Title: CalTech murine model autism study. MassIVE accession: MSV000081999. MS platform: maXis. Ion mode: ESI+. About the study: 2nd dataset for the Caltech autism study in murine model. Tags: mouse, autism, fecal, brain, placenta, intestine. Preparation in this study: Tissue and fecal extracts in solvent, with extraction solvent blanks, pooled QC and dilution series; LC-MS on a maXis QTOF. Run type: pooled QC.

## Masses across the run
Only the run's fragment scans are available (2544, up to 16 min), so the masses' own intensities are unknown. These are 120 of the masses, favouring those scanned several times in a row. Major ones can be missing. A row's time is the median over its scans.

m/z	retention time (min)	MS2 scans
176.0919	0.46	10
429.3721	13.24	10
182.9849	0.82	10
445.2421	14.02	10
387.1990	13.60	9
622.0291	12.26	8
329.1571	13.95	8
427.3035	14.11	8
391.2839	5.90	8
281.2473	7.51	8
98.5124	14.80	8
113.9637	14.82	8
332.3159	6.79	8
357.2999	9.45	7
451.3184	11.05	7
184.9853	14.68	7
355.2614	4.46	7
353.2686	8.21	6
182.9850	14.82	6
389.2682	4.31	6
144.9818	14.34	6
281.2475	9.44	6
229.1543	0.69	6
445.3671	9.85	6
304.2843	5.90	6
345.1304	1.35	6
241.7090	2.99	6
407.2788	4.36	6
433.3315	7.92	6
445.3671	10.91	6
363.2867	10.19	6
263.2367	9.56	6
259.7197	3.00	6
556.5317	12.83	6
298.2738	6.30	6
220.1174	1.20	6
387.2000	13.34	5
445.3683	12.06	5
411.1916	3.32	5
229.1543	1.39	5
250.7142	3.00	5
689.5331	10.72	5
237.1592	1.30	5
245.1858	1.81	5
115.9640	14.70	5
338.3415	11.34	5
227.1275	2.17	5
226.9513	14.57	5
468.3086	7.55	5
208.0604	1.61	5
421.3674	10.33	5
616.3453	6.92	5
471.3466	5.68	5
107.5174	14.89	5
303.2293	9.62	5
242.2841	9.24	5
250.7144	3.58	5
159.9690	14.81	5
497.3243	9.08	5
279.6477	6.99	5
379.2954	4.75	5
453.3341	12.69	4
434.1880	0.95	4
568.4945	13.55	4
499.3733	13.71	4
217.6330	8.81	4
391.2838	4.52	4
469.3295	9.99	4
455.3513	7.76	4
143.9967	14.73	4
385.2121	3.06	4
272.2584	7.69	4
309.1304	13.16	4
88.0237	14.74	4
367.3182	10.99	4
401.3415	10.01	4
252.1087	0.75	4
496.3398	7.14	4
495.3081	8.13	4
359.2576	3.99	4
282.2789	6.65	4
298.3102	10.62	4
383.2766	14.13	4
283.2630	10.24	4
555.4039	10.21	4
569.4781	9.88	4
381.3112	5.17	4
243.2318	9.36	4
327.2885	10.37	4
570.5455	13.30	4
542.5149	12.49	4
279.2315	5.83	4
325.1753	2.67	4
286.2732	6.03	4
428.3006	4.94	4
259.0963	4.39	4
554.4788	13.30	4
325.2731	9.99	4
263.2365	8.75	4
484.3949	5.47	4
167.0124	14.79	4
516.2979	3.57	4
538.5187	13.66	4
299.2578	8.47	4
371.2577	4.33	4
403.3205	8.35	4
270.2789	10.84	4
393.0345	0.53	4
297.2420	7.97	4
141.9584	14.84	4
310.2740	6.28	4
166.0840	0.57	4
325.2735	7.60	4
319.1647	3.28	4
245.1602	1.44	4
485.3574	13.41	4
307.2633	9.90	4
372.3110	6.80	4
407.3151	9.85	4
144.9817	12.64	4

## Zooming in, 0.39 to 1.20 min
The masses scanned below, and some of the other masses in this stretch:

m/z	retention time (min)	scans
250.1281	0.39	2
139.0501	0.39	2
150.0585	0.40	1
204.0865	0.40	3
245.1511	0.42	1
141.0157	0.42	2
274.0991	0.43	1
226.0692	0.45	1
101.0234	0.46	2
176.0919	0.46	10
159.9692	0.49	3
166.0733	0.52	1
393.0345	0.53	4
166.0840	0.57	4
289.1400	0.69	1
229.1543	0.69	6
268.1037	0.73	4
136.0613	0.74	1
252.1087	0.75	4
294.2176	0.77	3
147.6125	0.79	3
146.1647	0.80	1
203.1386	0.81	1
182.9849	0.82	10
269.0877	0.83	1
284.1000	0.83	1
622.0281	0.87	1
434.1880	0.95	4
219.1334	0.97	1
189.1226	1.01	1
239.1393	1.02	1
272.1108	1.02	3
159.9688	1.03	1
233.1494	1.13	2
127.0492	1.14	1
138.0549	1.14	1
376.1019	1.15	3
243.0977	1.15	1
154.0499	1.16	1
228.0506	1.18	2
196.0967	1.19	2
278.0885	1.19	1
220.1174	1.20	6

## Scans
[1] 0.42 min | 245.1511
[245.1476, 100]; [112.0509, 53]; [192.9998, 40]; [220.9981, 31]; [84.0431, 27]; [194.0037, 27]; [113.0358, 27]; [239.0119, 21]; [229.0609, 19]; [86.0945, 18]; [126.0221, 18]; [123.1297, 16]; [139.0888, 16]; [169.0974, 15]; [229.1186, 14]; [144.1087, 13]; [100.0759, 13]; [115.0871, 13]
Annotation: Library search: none. No confident formula. By mass alone: 115.0871 C5H11N2O+, 100.0759 C5H10NO+.

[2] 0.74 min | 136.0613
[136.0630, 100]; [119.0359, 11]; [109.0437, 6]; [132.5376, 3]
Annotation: The ion is C5H6N5+. This scan alone may not settle the call.
Peaks: m/z 136.0630 C5H6N5+ (precursor); m/z 119.0359 C5H3N4+ loss of NH3

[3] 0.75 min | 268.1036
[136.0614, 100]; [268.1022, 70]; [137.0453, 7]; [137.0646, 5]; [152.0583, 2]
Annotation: Best structure, with high confidence: Adenosine, Nc1ncnc2c1ncn2C1OC(CO)C(O)C1O (C10H13N5O4, [M+H]+).
Ranked candidates for C10H13N5O4 [M+H]+: 92% Adenosine, Nc1ncnc2c1ncn2C1OC(CO)C(O)C1O; 8% not listed
Peaks: m/z 268.1022 C10H14N5O4+ (precursor); m/z 137.0453 C5H5N4O+ loss of C5H9NO3; m/z 136.0614 C5H6N5+ protonated adenine

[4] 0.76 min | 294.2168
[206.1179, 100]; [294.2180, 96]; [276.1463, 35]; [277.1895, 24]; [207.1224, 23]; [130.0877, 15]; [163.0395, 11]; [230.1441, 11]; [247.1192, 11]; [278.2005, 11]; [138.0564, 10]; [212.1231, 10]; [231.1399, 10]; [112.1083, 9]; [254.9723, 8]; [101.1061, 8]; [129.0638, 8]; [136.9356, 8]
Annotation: Ion C16H28N3O2+, likely [M+H]+ of C16H27N3O2; structure open.
Ranked candidates for C16H27N3O2 [M+H]+: 5% Cc1ccc(OCC(=O)NCCCNCCCCN)cc1 (in silico); 3% COc1cccc(CC(=O)NCCCNCCCCN)c1 (in silico); 3% Cc1ccccc1OCC(=O)NCCCNCCCCN (in silico); 89% not listed
Peaks: m/z 294.2180 C16H28N3O2+ (precursor); m/z 277.1895 C16H25N2O2+ loss of NH3; m/z 206.1179 C12H16NO2+ loss of C4H12N2

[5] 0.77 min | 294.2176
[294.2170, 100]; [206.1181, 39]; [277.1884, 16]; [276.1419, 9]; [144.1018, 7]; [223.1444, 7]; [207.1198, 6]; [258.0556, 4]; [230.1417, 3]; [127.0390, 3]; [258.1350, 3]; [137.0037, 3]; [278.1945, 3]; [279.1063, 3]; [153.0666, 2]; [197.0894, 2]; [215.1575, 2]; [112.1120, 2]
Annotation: Ion C16H28N3O2+, likely [M+H]+ of C16H27N3O2; structure open.
Peaks: m/z 294.2170 C16H28N3O2+ (precursor); m/z 223.1444 C12H19N2O2+ loss of C4H9N; m/z 206.1181 C12H16NO2+ loss of C4H12N2; m/z 153.0666 C7H9N2O2+ loss of C9H19N; m/z 144.1018 C7H14NO2+ loss of C9H14N2; m/z 112.1120 C7H14N+ loss of C9H14N2O2

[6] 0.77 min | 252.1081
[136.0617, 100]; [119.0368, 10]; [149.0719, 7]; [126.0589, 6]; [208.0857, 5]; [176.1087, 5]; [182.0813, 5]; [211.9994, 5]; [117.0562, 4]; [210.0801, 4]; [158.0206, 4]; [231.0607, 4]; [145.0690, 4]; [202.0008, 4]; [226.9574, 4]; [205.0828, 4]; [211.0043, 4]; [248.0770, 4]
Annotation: Ion C10H14N5O3+, likely [M+H]+ of C10H13N5O3; structure open.
Ranked candidates for C10H13N5O3 [M+H]+: 22% cordycepin, Nc1ncnc2c1ncn2C1OC(CO)CC1O; 8% 5'-deoxyadenosine, CC1OC(n2cnc3c(N)ncnc32)C(O)C1O; 4% Deoxyadenosine, Nc1ncnc2c1ncn2C1CC(O)C(CO)O1; 4% Oxetanocin A, Nc1ncnc2c1ncn2C1OC(CO)C1CO; 62% not listed
Peaks: m/z 136.0617 C5H6N5+ loss of C5H8O3; m/z 119.0368 C7H5NO+•

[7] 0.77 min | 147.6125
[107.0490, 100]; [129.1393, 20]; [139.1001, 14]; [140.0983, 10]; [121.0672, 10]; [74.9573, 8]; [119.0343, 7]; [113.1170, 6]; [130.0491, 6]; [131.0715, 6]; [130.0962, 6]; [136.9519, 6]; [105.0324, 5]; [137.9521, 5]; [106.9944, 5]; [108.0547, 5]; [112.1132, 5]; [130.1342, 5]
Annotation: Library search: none. No confident formula.

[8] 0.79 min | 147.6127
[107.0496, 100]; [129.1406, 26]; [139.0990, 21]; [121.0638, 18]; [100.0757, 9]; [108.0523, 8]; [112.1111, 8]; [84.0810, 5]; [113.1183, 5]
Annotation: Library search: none. No confident formula.

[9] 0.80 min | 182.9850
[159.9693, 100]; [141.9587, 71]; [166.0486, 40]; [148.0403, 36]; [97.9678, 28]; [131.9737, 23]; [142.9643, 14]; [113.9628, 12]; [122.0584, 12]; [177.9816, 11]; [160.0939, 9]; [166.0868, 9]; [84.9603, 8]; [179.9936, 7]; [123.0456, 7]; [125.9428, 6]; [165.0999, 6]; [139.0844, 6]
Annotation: Likely inorganic or metal-containing ion. This scan alone may not settle the call.

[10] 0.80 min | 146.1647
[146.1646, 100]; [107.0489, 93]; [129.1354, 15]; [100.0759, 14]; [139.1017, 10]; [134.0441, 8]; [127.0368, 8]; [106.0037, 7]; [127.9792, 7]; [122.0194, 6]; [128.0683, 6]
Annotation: The ion is C7H20N3+. Some main peaks are unassigned, so the spectrum may be mixed.

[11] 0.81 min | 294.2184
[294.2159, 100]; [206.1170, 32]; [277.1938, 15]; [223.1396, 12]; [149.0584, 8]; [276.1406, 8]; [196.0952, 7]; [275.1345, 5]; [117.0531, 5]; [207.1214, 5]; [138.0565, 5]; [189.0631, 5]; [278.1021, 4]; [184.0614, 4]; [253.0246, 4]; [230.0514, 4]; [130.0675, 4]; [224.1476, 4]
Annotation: Best ion formula, uncertain: C16H28N3O2+. This scan alone may not settle the call.

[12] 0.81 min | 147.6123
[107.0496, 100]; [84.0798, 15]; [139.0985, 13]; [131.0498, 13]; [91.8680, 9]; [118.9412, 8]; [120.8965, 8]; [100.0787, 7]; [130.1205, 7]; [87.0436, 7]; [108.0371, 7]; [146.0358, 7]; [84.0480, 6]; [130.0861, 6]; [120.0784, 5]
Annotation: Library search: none. No confident formula.

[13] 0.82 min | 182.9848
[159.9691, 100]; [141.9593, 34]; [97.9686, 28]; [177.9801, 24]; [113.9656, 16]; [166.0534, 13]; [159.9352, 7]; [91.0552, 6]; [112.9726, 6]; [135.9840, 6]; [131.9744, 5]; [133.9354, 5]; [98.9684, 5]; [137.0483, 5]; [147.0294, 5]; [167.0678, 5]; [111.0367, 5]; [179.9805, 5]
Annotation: Likely inorganic or metal-containing ion.

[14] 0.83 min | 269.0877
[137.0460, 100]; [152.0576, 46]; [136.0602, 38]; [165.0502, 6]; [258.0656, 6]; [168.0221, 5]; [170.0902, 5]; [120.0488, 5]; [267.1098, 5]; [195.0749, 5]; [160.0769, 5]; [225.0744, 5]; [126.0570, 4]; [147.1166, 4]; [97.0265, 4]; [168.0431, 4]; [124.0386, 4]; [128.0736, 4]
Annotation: The ion is C10H13N4O5+.
Ranked candidates for C10H12N4O5 [M+H]+: 26% Allopurinol riboside, OCC1OC(n2ncc3c(O)ncnc32)C(O)C1O; 18% 2-(hydroxymethyl)-5-purin-9-yloxyoxolane-3,4-diol, OCC1OC(On2cnc3cncnc32)C(O)C1O; 9% Inosine, O=c1nc[nH]c2c1ncn2C1OC(CO)C(O)C1O; 47% not listed
Peaks: m/z 165.0502 C4H9N2O5+ loss of C6H4N2; m/z 152.0576 C7H8N2O2+•; m/z 137.0460 C5H5N4O+ loss of C5H8O4; m/z 136.0602 C4H10NO4+ loss of C6H3N3O

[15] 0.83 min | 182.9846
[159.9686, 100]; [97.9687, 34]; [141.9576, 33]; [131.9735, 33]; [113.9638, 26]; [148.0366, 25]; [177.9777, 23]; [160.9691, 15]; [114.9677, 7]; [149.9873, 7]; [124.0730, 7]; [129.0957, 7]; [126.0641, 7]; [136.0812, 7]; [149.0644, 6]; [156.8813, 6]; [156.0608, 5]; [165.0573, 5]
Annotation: Likely inorganic or metal-containing ion.

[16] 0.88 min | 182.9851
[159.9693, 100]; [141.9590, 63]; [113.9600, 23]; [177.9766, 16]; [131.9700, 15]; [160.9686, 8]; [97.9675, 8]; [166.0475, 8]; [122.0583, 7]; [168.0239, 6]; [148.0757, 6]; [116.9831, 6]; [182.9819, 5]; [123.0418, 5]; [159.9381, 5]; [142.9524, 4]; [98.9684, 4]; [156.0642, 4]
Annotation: Likely inorganic or metal-containing ion.

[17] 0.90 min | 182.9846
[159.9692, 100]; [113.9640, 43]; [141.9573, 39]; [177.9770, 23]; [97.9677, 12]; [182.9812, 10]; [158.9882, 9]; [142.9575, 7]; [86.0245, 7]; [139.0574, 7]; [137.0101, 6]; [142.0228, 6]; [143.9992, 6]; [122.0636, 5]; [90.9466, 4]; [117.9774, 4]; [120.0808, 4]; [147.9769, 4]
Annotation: Likely inorganic or metal-containing ion.

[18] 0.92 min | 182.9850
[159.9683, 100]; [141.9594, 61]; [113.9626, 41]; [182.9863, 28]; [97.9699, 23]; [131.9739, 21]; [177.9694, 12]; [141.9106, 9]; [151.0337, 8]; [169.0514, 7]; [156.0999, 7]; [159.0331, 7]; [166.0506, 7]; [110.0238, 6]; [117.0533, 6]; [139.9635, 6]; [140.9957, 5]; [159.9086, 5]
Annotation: Likely inorganic or metal-containing ion.

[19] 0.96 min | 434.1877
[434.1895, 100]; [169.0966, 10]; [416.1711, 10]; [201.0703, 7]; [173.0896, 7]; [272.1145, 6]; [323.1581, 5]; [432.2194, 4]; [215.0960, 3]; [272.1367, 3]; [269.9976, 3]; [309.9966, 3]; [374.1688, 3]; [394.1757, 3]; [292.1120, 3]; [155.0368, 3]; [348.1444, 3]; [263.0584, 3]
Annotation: Best ion formula, uncertain: C17H32N5O4S2+. This scan alone may not settle the call.
Peaks: m/z 434.1895 C17H32N5O4S2+ (precursor); m/z 292.1120 C14H18N3O2S+; m/z 272.1145 C13H22NOS2+ loss of C4H10N4O3; m/z 215.0960 C8H15N4OS+; m/z 169.0966 C8H13N2O2+; m/z 155.0368 C4H11O4S+

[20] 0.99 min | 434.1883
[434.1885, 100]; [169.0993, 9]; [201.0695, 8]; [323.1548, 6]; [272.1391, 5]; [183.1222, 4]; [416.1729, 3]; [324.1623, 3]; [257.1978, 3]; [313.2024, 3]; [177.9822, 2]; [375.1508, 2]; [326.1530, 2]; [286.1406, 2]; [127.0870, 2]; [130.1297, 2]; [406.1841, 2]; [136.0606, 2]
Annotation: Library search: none. No confident formula. By mass alone: 127.0870 C6H11N2O+.

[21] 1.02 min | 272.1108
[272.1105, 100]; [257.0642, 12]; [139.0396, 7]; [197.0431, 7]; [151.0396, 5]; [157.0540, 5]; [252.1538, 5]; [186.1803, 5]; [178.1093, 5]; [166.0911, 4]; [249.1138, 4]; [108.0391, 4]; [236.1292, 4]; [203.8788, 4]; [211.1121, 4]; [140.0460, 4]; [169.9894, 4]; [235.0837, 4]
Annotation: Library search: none. No confident formula.

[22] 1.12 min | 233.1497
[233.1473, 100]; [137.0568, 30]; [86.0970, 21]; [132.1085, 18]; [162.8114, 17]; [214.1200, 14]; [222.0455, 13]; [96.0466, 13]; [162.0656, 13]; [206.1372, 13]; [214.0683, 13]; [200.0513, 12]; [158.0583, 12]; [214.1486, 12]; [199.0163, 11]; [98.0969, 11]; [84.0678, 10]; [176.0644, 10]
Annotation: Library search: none. No confident formula. By mass alone: 98.0969 C6H12N+, 86.0970 C5H12N+. Possible markers: 86.0970 (leucine or isoleucine immonium).

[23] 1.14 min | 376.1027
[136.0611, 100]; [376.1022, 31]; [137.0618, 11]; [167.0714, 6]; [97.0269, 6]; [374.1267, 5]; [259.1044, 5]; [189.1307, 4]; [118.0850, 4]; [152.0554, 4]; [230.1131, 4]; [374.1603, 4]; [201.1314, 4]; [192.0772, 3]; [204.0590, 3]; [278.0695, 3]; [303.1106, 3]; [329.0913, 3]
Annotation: Ion C12H19N5O7P+, likely [M+H]+ of C12H18N5O7P; structure open. Likely class: Purine nucleotides. This scan alone may not settle the call.
Ranked candidates for C12H18N5O7P [M+H]+: 21% CCOP(=O)(O)OCC1OC(n2cnc3c(N)ncnc32)C(O)C1O; 79% not listed
Peaks: m/z 376.1022 C12H19N5O7P+ (precursor); m/z 230.1131 C9H16N3O4+ loss of C3H3N2O3P

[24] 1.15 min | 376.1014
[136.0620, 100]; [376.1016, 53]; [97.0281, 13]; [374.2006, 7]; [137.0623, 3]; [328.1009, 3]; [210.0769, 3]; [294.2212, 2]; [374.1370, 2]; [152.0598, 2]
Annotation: Ion C12H19N5O7P+, likely [M+H]+ of C12H18N5O7P; structure open. Likely class: Purine nucleotides.
Ranked candidates for C12H18N5O7P [M+H]+: 26% CCOP(=O)(O)OCC1OC(n2cnc3c(N)ncnc32)C(O)C1O; 74% not listed
Peaks: m/z 376.1016 C12H19N5O7P+ (precursor); m/z 136.0620 C5H6N5+; m/z 97.0281 C5H5O2+

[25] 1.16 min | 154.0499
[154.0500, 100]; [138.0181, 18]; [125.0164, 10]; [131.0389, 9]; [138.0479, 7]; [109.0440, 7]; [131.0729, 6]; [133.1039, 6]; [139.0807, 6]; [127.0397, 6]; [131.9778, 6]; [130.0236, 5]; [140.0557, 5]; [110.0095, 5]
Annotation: Ion C7H8NO3+, likely [M+H]+ of C7H7NO3; structure open.

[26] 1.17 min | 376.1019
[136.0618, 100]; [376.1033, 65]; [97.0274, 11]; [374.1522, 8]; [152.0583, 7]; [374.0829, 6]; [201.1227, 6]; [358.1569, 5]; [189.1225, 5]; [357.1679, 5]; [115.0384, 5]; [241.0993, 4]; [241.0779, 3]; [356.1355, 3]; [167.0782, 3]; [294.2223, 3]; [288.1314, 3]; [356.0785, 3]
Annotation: Ion C12H19N5O7P+, likely [M+H]+ of C12H18N5O7P; structure open. This scan alone may not settle the call.
Ranked candidates for C12H18N5O7P [M+H]+: 21% CCOP(=O)(O)OCC1OC(n2cnc3c(N)ncnc32)C(O)C1O; 79% not listed
Peaks: m/z 376.1033 C12H19N5O7P+ (precursor); m/z 201.1227 C9H17N2O3+ loss of C3H2N3O4P; m/z 189.1225 C8H17N2O3+ loss of C4H2N3O4P; m/z 136.0618 C5H6N5+; m/z 115.0384 C5H7O3+; m/z 97.0274 C5H5O2+

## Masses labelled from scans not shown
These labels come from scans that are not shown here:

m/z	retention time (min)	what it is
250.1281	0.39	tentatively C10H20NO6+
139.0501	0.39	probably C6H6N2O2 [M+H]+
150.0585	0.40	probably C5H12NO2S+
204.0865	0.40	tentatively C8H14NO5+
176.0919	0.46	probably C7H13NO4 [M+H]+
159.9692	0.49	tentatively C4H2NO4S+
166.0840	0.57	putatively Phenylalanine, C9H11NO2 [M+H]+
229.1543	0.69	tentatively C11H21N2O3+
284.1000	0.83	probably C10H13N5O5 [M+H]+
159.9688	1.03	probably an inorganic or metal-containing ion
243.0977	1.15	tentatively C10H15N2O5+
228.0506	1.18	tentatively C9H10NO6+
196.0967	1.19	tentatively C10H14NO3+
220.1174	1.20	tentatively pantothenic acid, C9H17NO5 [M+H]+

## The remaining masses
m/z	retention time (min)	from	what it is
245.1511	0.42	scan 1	unknown
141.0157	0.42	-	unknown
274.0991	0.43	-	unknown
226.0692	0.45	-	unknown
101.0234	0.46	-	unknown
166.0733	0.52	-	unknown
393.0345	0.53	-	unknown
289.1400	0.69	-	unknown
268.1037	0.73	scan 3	Adenosine, C10H13N5O4 [M+H]+
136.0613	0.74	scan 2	probably C5H6N5+
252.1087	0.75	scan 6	probably C10H13N5O3 [M+H]+
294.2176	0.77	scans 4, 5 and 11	probably C16H27N3O2 [M+H]+
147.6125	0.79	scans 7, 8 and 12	unknown
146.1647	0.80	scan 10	probably C7H20N3+ (the spectrum may be mixed)
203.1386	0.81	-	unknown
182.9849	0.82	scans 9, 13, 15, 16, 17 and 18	probably an inorganic or metal-containing ion
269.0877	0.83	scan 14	C10H13N4O5+
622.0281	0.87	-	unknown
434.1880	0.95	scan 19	tentatively C17H32N5O4S2+
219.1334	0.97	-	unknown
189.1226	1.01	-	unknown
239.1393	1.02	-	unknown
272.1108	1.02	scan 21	unknown
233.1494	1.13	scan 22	unknown
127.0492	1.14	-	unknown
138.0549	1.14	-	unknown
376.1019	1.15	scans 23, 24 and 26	probably C12H18N5O7P [M+H]+
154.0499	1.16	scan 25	probably C7H7NO3 [M+H]+
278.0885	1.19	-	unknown